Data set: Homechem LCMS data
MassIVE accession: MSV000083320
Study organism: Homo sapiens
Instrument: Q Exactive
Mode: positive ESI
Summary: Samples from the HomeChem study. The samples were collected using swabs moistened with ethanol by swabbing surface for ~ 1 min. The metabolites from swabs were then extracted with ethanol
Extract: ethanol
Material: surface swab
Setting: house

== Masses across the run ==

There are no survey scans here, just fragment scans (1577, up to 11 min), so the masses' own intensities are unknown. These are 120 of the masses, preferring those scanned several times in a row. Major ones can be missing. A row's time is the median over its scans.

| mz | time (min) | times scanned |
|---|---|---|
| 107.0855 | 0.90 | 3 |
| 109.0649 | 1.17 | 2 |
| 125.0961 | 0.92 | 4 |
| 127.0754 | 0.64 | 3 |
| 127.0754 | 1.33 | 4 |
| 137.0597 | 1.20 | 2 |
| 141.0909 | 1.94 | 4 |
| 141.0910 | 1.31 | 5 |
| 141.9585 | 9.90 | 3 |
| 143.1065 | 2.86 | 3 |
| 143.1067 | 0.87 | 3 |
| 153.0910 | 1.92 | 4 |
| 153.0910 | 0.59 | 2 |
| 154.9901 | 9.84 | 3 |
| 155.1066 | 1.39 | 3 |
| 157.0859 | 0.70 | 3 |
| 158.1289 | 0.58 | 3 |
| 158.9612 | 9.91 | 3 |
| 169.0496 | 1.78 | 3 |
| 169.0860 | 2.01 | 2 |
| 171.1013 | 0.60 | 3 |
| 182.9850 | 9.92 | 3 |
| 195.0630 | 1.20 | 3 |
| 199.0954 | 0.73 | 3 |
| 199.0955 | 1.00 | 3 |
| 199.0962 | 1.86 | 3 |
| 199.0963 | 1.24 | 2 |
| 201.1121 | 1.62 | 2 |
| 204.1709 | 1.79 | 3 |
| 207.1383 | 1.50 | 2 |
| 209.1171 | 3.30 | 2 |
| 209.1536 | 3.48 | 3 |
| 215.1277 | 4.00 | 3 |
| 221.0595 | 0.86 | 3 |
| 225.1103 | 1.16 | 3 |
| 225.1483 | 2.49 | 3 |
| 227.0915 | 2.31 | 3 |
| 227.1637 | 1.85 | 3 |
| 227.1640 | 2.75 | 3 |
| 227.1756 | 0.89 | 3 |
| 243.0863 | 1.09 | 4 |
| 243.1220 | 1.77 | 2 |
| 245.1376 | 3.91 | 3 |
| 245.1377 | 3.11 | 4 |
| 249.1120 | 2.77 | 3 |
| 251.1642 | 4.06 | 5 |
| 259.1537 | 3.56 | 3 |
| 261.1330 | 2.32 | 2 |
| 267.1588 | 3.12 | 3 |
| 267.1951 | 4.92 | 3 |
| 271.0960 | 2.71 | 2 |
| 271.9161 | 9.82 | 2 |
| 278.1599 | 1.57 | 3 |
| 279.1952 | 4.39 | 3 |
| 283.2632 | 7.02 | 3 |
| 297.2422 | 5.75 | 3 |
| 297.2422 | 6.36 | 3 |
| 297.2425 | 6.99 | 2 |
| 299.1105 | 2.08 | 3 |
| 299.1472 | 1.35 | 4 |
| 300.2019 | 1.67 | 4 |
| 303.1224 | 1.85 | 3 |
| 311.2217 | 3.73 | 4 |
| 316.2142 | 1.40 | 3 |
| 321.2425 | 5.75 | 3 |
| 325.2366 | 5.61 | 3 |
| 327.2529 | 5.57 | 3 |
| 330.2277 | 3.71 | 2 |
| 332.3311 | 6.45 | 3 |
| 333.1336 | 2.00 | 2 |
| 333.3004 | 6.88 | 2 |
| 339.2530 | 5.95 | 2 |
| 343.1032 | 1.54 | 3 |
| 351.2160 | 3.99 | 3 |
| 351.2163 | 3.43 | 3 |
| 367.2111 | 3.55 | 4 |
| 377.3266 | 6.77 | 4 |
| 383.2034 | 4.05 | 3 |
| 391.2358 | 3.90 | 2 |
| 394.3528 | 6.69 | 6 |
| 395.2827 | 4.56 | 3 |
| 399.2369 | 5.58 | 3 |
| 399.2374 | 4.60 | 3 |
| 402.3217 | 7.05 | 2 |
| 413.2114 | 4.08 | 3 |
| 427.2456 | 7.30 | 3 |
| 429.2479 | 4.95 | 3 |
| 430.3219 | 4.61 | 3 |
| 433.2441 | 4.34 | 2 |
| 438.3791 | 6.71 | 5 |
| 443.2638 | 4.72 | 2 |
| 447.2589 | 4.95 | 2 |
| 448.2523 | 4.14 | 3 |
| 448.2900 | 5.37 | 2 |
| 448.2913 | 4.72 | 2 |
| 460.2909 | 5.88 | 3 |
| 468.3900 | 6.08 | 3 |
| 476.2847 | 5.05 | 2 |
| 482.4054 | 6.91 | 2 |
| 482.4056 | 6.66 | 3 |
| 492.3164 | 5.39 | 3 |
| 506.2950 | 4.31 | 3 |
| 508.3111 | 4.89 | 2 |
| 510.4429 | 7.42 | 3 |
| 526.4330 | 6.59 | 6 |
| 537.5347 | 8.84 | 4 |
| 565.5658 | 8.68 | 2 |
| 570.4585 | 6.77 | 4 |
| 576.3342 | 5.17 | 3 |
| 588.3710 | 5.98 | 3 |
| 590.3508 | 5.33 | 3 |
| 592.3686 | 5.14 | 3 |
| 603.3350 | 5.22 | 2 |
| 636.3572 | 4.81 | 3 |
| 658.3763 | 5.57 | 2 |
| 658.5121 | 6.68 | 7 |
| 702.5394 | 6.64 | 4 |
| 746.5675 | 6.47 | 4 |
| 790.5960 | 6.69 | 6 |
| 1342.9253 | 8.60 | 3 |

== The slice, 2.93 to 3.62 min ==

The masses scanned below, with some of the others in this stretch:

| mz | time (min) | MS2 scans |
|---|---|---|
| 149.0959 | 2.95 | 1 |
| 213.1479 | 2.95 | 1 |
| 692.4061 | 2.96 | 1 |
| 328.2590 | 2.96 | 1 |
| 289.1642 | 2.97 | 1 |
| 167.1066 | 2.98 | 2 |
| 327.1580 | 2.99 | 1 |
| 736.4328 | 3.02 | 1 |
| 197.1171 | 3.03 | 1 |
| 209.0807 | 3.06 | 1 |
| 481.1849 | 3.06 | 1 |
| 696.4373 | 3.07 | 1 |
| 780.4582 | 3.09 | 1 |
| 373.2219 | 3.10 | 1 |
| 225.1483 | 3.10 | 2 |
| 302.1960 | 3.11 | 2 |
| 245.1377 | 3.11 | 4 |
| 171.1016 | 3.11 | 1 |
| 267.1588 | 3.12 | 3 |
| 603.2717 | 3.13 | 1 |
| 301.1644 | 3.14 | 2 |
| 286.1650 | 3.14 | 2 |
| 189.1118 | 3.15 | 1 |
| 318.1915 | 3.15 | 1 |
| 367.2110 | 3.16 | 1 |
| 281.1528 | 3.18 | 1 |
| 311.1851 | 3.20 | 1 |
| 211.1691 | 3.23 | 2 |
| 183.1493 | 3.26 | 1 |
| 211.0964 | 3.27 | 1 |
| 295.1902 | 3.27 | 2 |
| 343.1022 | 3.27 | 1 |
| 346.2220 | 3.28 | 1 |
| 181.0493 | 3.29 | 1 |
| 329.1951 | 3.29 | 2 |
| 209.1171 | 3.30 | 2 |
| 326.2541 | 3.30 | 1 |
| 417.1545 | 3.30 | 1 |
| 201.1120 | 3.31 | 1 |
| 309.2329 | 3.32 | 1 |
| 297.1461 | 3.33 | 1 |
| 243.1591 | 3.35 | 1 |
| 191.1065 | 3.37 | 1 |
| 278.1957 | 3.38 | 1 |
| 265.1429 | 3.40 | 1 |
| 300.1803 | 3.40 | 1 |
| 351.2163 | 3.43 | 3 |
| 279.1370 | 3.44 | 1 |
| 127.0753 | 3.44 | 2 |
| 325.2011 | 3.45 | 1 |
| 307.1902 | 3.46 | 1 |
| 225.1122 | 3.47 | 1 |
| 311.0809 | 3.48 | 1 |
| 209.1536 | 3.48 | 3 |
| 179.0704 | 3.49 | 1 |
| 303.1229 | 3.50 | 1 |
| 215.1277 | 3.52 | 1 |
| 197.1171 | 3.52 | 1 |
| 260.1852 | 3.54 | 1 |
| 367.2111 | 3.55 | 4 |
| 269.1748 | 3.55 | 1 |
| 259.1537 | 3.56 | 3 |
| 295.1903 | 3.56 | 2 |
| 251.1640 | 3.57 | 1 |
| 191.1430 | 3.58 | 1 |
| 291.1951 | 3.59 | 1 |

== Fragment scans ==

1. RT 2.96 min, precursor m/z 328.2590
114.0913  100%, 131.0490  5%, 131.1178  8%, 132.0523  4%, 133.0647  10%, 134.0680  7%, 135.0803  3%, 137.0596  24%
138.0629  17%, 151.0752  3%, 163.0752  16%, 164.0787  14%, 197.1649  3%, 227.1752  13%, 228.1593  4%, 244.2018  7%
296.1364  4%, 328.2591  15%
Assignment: Likely formula C17H33N3O3 ([M+H]+, ion C17H34N3O3+).
Fragment ions:
114.0913: C6H12NO+
131.0490: C9H7O+
131.1178: C6H15N2O+
133.0647: C9H9O+
137.0596: C8H9O2+
163.0752: C10H11O2+
227.1752: C12H23N2O2+
244.2018: C12H26N3O2+ (C5H8O lost)
328.2591: precursor

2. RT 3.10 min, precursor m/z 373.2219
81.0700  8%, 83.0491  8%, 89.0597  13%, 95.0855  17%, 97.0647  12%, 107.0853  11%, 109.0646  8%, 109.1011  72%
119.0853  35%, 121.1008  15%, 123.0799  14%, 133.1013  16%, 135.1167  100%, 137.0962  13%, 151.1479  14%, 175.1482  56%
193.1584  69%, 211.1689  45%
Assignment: Likely formula C19H32O7 ([M+H]+, ion C19H33O7+). Class: Fatty Acyls.
Ranked candidates for C19H32O7 [M+H]+:
CC1=CC(=O)CC(C)(C)C1CCC(C)OC1OC(CO)C(O)C(O)C1O (12%)
none of these (88%)
Fragment ions:
81.0700: C6H9+
83.0491: C5H7O+
89.0597: C4H9O2+
95.0855: C7H11+
97.0647: C6H9O+
107.0853: C8H11+
109.0646: C7H9O+
109.1011: C8H13+
119.0853: C9H11+
121.1008: C9H13+
133.1013: C10H13+
135.1167: C10H15+
137.0962: C9H13O+
151.1479: C11H19+
175.1482: C13H19+
193.1584: C13H21O+
211.1689: C13H23O2+

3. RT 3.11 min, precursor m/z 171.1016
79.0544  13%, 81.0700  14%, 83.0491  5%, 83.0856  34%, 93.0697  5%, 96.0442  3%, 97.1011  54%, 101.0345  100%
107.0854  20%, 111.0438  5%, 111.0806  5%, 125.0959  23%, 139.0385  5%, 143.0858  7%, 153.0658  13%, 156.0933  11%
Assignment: The ion is C9H15O3+.
Fragment ions:
79.0544: C6H7+ (C3H8O3 lost)
81.0700: C6H9+ (C3H6O3 lost)
83.0491: C5H7O+ (C4H8O2 lost)
83.0856: C6H11+ (C3H4O3 lost)
93.0697: C7H9+ (C2H6O3 lost)
97.1011: C7H13+ (C2H2O3 lost)
107.0854: C8H11+ (CH2O2 + H2O lost)
111.0438: C6H7O2+ (C3H8O lost)
111.0806: C7H11O+ (C2H4O2 lost)

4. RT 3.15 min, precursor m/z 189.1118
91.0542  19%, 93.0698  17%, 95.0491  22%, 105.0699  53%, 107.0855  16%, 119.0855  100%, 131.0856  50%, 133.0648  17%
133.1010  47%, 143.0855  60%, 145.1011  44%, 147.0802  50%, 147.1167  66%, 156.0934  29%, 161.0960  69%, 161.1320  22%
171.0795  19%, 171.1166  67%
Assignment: Likely formula C9H16O4 ([M+H]+, ion C9H17O4+).

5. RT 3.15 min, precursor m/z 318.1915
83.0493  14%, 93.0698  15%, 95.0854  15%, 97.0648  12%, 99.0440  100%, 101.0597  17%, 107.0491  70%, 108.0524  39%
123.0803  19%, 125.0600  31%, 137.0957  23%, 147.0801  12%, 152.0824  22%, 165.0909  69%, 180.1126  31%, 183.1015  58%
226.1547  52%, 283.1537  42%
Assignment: Tentative composition C15H28NO6+.
Fragment ions:
83.0493: C5H7O+
93.0698: C7H9+
95.0854: C7H11+
97.0648: C6H9O+
99.0440: C5H7O2+
101.0597: C5H9O2+
107.0491: C7H7O+
125.0600: C7H9O2+
137.0957: C9H13O+
147.0801: C10H11O+
152.0824: C9H12O2+•
165.0909: C10H13O2+
183.1015: C10H15O3+
283.1537: C15H23O5+ (H2O + NH3 lost)

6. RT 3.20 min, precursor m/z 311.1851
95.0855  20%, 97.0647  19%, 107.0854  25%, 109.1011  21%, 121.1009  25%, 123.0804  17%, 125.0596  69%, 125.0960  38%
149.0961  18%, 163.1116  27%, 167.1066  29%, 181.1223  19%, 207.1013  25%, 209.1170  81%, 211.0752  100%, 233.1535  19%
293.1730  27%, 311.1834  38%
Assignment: Reads as calcium adduct ion (CaC11H31N2O5+).

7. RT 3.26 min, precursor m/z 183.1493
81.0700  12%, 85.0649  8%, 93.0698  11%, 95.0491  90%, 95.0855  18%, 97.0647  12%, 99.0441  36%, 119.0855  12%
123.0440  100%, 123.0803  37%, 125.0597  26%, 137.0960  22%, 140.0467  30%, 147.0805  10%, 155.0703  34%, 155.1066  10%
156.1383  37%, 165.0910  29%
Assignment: Likely formula C10H18N2O ([M+H]+, ion C10H19N2O+).

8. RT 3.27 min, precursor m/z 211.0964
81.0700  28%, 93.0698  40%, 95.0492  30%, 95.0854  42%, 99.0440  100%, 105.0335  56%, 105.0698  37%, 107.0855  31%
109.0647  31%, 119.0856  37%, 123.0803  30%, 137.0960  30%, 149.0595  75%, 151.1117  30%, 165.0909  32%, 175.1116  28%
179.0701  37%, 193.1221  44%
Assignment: [M+H]+ of C11H14O4; best candidate, uncertain: 2-(2-Hydroxyethoxy)ethyl benzoate, O=C(OCCOCCO)c1ccccc1. Class: Benzene and substituted derivatives.
Ranked candidates for C11H14O4 [M+H]+:
2-(2-Hydroxyethoxy)ethyl benzoate, O=C(OCCOCCO)c1ccccc1 (53%)
none of these (47%)
Fragment ions:
81.0700: C6H9+
93.0698: C7H9+
95.0492: C6H7O+
95.0854: C7H11+
99.0440: C5H7O2+
105.0335: C7H5O+
105.0698: C8H9+
107.0855: C8H11+
109.0647: C7H9O+
119.0856: C9H11+ (C2H4O4 lost)
137.0960: C9H13O+ (C2H2O3 lost)
149.0595: C9H9O2+ (C2H6O2 lost)
165.0909: C10H13O2+ (CH2O2 lost)
179.0701: C10H11O3+ (CH4O lost)

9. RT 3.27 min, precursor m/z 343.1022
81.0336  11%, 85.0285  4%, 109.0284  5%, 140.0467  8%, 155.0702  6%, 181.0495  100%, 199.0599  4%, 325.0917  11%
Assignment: Tentatively COc1cc(C(=O)OCC2OC(O)C(O)C(O)C2O)cc(OC)c1O or a related isomer (C15H20O10, [M+H-H2O]+). Class: Tannins.
Fragment ions:
81.0336: C5H5O+
85.0285: C4H5O2+
109.0284: C6H5O2+
155.0702: C8H11O3+
181.0495: C9H9O4+
325.0917: C15H17O8+ (H2O lost)

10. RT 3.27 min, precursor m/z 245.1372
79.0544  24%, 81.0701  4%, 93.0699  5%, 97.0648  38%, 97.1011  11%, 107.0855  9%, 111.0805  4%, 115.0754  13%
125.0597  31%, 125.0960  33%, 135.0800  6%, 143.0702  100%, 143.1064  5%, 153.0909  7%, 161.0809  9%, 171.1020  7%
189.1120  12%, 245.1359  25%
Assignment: Tentative composition C12H21O5+. Another ion of the same compound would help confirm this.
Fragment ions:
79.0544: C6H7+
81.0701: C6H9+
93.0699: C7H9+
97.0648: C6H9O+
97.1011: C7H13+
107.0855: C8H11+
115.0754: C6H11O2+
125.0597: C7H9O2+
143.0702: C7H11O3+
143.1064: C8H15O2+
153.0909: C9H13O2+ (C3H8O3 lost)
161.0809: C7H13O4+ (C5H8O lost)
171.1020: C9H15O3+ (C3H6O2 lost)
189.1120: C9H17O4+ (C3H4O lost)
245.1359: precursor

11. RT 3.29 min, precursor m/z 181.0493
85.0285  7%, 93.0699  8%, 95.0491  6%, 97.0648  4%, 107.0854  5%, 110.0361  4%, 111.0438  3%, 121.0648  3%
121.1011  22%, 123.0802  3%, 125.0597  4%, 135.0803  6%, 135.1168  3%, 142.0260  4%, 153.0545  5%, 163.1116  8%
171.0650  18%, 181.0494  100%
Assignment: The ion is C9H9O4+.

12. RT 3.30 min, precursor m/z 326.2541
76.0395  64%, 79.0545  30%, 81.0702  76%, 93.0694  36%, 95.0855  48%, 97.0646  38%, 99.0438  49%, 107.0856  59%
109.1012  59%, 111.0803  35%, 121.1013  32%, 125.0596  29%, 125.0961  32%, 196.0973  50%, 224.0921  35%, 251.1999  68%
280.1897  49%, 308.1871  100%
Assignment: Tentative composition C15H36NO6+. Another ion of the same compound would help confirm this.
Fragment ions:
79.0545: C6H7+
81.0702: C6H9+
93.0694: C7H9+
95.0855: C7H11+
97.0646: C6H9O+
99.0438: C5H7O2+
107.0856: C8H11+
109.1012: C8H13+
111.0803: C7H11O+
121.1013: C9H13+
125.0596: C7H9O2+

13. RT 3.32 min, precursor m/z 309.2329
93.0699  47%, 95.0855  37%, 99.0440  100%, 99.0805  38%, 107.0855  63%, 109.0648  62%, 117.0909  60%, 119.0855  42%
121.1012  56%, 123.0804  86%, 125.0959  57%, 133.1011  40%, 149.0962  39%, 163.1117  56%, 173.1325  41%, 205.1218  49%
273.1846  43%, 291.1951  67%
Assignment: Small ions: 173.1325 C13H17+, 133.1011 C10H13+, 121.1012 C9H13+, 119.0855 C9H11+, 109.0648 C7H9O+, 107.0855 C8H11+, 99.0805 C6H11O+, 99.0440 C5H7O2+, 95.0855 C7H11+, 93.0699 C7H9+.

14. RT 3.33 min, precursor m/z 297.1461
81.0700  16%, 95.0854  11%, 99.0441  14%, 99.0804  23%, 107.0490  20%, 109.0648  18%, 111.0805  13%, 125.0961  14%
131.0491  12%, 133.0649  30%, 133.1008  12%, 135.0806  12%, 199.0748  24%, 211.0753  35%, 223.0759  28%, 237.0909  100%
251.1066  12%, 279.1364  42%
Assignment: Losses from the precursor: H2O to 279.1364. Small ions: 133.1008 C10H13+, 111.0805 C7H11O+, 109.0648 C7H9O+, 107.0490 C7H7O+, 99.0804 C6H11O+, 99.0441 C5H7O2+, 95.0854 C7H11+, 81.0700 C6H9+.

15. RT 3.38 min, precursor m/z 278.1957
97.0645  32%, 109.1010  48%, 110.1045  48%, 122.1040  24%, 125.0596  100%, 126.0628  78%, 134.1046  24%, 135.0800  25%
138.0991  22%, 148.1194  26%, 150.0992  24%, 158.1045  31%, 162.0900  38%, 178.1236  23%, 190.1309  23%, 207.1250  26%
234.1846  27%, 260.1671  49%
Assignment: Tentative composition C13H28NO5+. This scan alone may not settle the call.

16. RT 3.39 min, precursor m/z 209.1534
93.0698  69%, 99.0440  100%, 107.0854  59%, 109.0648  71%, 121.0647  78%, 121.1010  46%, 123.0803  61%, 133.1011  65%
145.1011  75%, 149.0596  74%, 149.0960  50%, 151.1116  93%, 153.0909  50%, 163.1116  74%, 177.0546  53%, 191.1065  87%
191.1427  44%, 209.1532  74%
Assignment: Likely formula C13H20O2 ([M+H]+, ion C13H21O2+).
Fragment ions:
93.0698: C7H9+
99.0440: C5H7O2+
107.0854: C8H11+
109.0648: C7H9O+
121.0647: C8H9O+ (C5H12O lost)
121.1010: C9H13+ (C4H8O2 lost)
133.1011: C10H13+ (C3H8O2 lost)
145.1011: C11H13+
149.0960: C10H13O+ (C3H8O lost)
151.1116: C10H15O+ (C3H6O lost)
153.0909: C9H13O2+ (C4H8 lost)
163.1116: C11H15O+ (C2H6O lost)
191.1427: C13H19O+ (H2O lost)
209.1532: precursor

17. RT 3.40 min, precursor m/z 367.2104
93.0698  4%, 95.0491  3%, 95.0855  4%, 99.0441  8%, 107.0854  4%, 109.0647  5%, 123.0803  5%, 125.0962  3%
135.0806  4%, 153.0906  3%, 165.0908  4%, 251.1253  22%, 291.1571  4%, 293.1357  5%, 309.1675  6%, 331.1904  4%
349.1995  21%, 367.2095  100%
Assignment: Reads as magnesium adduct ion (MgC16H36O5Cl+).

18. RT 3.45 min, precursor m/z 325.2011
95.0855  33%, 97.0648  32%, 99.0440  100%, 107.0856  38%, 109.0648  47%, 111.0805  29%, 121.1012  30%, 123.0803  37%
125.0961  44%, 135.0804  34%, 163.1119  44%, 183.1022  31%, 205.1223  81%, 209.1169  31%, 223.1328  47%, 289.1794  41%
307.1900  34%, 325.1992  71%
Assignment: The ion is C18H29O5+.
Fragment ions:
95.0855: C7H11+
97.0648: C6H9O+
99.0440: C5H7O2+
107.0856: C8H11+
109.0648: C7H9O+
111.0805: C7H11O+
121.1012: C9H13+
163.1119: C11H15O+
183.1022: C10H15O3+
205.1223: C13H17O2+
209.1169: C12H17O3+
223.1328: C13H19O3+
289.1794: C18H25O3+ (2 H2O lost)
307.1900: C18H27O4+ (H2O lost)
325.1992: precursor

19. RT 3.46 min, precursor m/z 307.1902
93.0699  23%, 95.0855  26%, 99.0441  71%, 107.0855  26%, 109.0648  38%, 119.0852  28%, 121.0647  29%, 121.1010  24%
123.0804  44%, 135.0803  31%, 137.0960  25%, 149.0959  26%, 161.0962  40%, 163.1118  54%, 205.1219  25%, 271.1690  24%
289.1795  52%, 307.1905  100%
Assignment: The ion is C18H27O4+.
Fragment ions:
93.0699: C7H9+
95.0855: C7H11+
99.0441: C5H7O2+
107.0855: C8H11+
109.0648: C7H9O+
119.0852: C9H11+
121.0647: C8H9O+
121.1010: C9H13+
137.0960: C9H13O+
149.0959: C10H13O+
161.0962: C11H13O+
163.1118: C11H15O+
205.1219: C13H17O2+
271.1690: C18H23O2+ (2 H2O lost)
289.1795: C18H25O3+ (H2O lost)
307.1905: precursor

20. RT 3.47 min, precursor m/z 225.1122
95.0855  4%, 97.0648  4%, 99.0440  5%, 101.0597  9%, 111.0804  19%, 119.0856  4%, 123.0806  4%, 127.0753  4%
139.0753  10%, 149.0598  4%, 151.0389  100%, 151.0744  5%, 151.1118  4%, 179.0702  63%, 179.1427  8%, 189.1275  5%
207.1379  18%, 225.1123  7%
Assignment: Likely formula C12H16O4 ([M+H]+, ion C12H17O4+).
Ranked candidates for C12H16O4 [M+H]+:
5-(diethoxymethyl)-1,3-benzodioxole, CCOC(OCC)c1ccc2c(c1)OCO2 (35%)
none of these (65%)
Fragment ions:
95.0855: C7H11+
99.0440: C5H7O2+
101.0597: C5H9O2+
111.0804: C7H11O+
119.0856: C9H11+
139.0753: C8H11O2+ (C4H6O2 lost)
149.0598: C9H9O2+ (C3H8O2 lost)
151.0389: C8H7O3+ (C4H10O lost)
151.0744: C9H11O2+ (C3H6O2 lost)
179.0702: C10H11O3+ (C2H6O lost)
225.1123: precursor

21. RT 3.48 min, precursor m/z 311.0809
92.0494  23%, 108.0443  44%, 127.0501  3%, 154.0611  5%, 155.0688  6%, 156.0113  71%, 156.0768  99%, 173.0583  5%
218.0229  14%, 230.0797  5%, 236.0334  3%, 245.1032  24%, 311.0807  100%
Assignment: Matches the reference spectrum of Sulfadimethoxine. Formula C12H14N4O4S, ion [M+H]+, structure COc1cc(NS(=O)(=O)c2ccc(N)cc2)nc(OC)n1. (Benzenoids / Benzene and substituted derivatives).
Fragment ions:
92.0494: C6H6N+
108.0443: C6H6NO+
127.0501: C5H7N2O2+
154.0611: C6H8N3O2+
156.0113: C6H6NO2S+
156.0768: C6H10N3O2+
218.0229: C6H8N3O4S+ (C6H7N lost)
245.1032: C12H13N4O2+ (H2O2S lost)
311.0807: precursor

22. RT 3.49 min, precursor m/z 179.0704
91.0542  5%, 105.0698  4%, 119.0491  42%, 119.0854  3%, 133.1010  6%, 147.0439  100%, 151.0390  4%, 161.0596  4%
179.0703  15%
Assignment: The ion is C10H11O3+. Possibly formed in the source.
Fragment ions:
91.0542: C7H7+ (C3H4O3 lost)
119.0491: C8H7O+ (C2H4O2 lost)
147.0439: C9H7O2+ (CH4O lost)
179.0703: precursor

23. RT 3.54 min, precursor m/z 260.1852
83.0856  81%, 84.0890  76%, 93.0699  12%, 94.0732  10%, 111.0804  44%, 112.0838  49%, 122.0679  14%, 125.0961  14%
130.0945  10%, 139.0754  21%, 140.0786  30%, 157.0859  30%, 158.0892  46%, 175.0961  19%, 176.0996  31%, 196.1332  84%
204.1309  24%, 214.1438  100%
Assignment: The ion is C13H26NO4+.
Fragment ions:
83.0856: C6H11+
93.0699: C7H9+
111.0804: C7H11O+
139.0754: C8H11O2+
157.0859: C8H13O3+
175.0961: C8H15O4+ (C5H11N lost)
196.1332: C11H18NO2+
214.1438: C11H20NO3+ (C2H6O lost)

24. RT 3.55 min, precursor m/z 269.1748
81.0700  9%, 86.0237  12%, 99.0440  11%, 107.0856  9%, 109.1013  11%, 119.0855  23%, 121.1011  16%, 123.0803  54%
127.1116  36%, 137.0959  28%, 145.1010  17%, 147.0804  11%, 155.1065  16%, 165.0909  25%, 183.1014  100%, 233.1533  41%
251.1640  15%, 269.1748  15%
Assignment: The ion is C15H25O4+.
Fragment ions:
81.0700: C6H9+
99.0440: C5H7O2+
107.0856: C8H11+
109.1013: C8H13+
119.0855: C9H11+
121.1011: C9H13+
127.1116: C8H15O+
137.0959: C9H13O+
145.1010: C11H13+
147.0804: C10H11O+
155.1065: C9H15O2+
165.0909: C10H13O2+
183.1014: C10H15O3+ (C5H10O lost)
233.1533: C15H21O2+ (2 H2O lost)
251.1640: C15H23O3+ (H2O lost)
269.1748: precursor

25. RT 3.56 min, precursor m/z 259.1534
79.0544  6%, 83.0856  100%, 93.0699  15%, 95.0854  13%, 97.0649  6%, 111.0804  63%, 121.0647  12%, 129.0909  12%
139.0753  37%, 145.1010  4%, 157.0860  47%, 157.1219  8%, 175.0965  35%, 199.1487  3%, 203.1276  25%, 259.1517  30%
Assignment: Likely formula C13H22O5 ([M+H]+, ion C13H23O5+).
Fragment ions:
79.0544: C6H7+
83.0856: C6H11+
93.0699: C7H9+
95.0854: C7H11+
97.0649: C6H9O+
111.0804: C7H11O+
121.0647: C8H9O+
129.0909: C7H13O2+
139.0753: C8H11O2+
157.0860: C8H13O3+
157.1219: C9H17O2+
175.0965: C8H15O4+ (C5H8O lost)
203.1276: C10H19O4+ (C3H4O lost)
259.1517: precursor

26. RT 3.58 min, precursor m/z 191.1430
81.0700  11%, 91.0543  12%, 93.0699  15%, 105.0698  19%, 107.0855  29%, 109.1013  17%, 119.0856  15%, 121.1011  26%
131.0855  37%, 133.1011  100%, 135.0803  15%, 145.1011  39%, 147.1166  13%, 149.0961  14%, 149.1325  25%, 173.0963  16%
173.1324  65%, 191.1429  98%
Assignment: The ion is C13H19O+.
Fragment ions:
81.0700: C6H9+
91.0543: C7H7+
93.0699: C7H9+ (C6H10O lost)
105.0698: C8H9+ (C5H10O lost)
107.0855: C8H11+ (C5H8O lost)
109.1013: C8H13+ (C5H6O lost)
119.0856: C9H11+ (C4H8O lost)
121.1011: C9H13+ (C4H6O lost)
131.0855: C10H11+ (C3H8O lost)
133.1011: C10H13+ (C3H6O lost)
145.1011: C11H13+ (C2H6O lost)
147.1166: C11H15+ (C2H4O lost)
149.0961: C10H13O+ (C3H6 lost)
149.1325: C11H17+ (C2H2O lost)
173.1324: C13H17+ (H2O lost)
191.1429: precursor

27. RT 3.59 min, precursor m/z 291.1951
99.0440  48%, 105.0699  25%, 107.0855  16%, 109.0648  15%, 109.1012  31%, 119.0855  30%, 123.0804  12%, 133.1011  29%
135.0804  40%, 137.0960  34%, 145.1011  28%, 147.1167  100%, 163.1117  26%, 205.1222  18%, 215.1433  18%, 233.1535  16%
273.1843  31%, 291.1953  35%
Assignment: Likely formula C18H26O3 ([M+H]+, ion C18H27O3+).
Fragment ions:
99.0440: C5H7O2+
105.0699: C8H9+
107.0855: C8H11+
109.0648: C7H9O+
109.1012: C8H13+
119.0855: C9H11+
133.1011: C10H13+
137.0960: C9H13O+
145.1011: C11H13+
147.1167: C11H15+
163.1117: C11H15O+
205.1222: C13H17O2+ (C5H10O lost)
215.1433: C15H19O+ (C3H8O2 lost)
233.1535: C15H21O2+ (C3H6O lost)
273.1843: C18H25O2+ (H2O lost)
291.1953: precursor

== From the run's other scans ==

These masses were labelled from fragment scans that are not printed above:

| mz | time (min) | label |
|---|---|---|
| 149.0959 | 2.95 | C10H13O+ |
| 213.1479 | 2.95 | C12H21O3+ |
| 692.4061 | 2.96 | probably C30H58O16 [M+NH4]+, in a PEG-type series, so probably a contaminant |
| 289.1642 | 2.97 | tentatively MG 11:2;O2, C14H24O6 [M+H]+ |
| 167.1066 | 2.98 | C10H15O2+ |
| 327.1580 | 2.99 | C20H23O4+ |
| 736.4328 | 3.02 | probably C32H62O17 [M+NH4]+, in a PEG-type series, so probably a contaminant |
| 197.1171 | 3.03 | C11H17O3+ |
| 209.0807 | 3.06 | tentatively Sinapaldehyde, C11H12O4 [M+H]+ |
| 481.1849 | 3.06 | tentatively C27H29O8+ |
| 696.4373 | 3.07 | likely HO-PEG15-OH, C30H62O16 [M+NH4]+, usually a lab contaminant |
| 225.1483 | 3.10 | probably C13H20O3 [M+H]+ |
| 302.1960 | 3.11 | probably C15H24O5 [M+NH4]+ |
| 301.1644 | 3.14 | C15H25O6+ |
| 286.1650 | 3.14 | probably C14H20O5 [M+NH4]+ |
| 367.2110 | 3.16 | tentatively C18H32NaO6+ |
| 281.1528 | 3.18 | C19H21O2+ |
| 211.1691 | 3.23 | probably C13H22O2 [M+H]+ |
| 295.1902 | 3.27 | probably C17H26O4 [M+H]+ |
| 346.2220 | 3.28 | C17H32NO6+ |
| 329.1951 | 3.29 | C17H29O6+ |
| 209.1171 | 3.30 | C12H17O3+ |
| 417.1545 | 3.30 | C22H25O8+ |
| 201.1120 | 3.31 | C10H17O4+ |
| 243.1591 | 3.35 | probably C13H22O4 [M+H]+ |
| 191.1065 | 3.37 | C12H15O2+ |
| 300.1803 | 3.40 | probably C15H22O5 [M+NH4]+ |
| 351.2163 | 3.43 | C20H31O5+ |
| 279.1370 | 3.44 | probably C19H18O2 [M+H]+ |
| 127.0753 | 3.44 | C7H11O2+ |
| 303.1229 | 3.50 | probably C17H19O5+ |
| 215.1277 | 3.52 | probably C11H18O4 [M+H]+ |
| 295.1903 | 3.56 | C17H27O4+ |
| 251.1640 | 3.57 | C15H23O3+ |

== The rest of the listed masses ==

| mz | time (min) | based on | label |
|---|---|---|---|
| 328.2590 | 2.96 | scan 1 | probably C17H33N3O3 [M+H]+ |
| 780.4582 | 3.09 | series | likely a PEG-type polymer or detergent, in a series with steps of C2H4O |
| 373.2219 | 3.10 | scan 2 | probably C19H32O7 [M+H]+ |
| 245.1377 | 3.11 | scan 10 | tentatively C12H21O5+ |
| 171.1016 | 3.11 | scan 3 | C9H15O3+ |
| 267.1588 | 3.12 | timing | probably [M+H-H2O]+ of the molecule that gives 302.1960 (C15H24O5) |
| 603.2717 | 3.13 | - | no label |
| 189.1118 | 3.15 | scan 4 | probably C9H16O4 [M+H]+ |
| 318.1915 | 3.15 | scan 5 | tentatively C15H28NO6+ |
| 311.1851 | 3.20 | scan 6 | probably a calcium adduct ion |
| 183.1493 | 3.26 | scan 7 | probably C10H18N2O [M+H]+ |
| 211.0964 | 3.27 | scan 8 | tentatively 2-(2-Hydroxyethoxy)ethyl benzoate, C11H14O4 [M+H]+, usually a lab contaminant |
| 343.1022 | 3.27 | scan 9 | tentatively COc1cc(C(=O)OCC2OC(O)C(O)C(O)C2O)cc(OC)c1O or an isomer, C15H20O10 [M+H-H2O]+ |
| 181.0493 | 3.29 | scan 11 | probably C9H9O4+ |
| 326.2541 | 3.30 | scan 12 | tentatively C15H36NO6+ |
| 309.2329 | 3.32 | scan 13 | no label |
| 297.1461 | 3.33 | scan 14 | no label |
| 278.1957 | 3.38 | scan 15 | tentatively C13H28NO5+ |
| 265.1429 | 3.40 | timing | probably [M+H-H2O]+ of the molecule that gives 300.1803 (C15H22O5) |
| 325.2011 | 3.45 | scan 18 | C18H29O5+ |
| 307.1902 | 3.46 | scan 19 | C18H27O4+ |
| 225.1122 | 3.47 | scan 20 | probably C12H16O4 [M+H]+ |
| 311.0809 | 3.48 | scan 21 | putatively Sulfadimethoxine, C12H14N4O4S [M+H]+, often an added standard |
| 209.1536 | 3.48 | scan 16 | probably C13H20O2 [M+H]+ |
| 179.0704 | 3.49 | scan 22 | C10H11O3+ |
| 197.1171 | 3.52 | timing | probably [M+H-H2O]+ of the molecule that gives 215.1277 (C11H18O4) |
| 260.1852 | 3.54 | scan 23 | C13H26NO4+ |
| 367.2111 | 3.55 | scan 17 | probably a magnesium adduct ion |
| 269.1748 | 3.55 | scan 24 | C15H25O4+ |
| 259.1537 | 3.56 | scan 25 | probably C13H22O5 [M+H]+ |
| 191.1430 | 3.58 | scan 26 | C13H19O+ |
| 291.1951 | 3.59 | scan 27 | probably C18H26O3 [M+H]+ |

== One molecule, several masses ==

- At 3.11 min, 2 masses probably come from one molecule, C15H24O5: 302.1960 [M+NH4]+ and 267.1588 [M+H-H2O]+.
- At 3.40 min, 2 masses probably come from one molecule, C15H22O5: 300.1803 [M+NH4]+ and 265.1429 [M+H-H2O]+.
- At 3.52 min, 2 masses probably come from one molecule, C11H18O4: 215.1277 [M+H]+ and 197.1171 [M+H-H2O]+.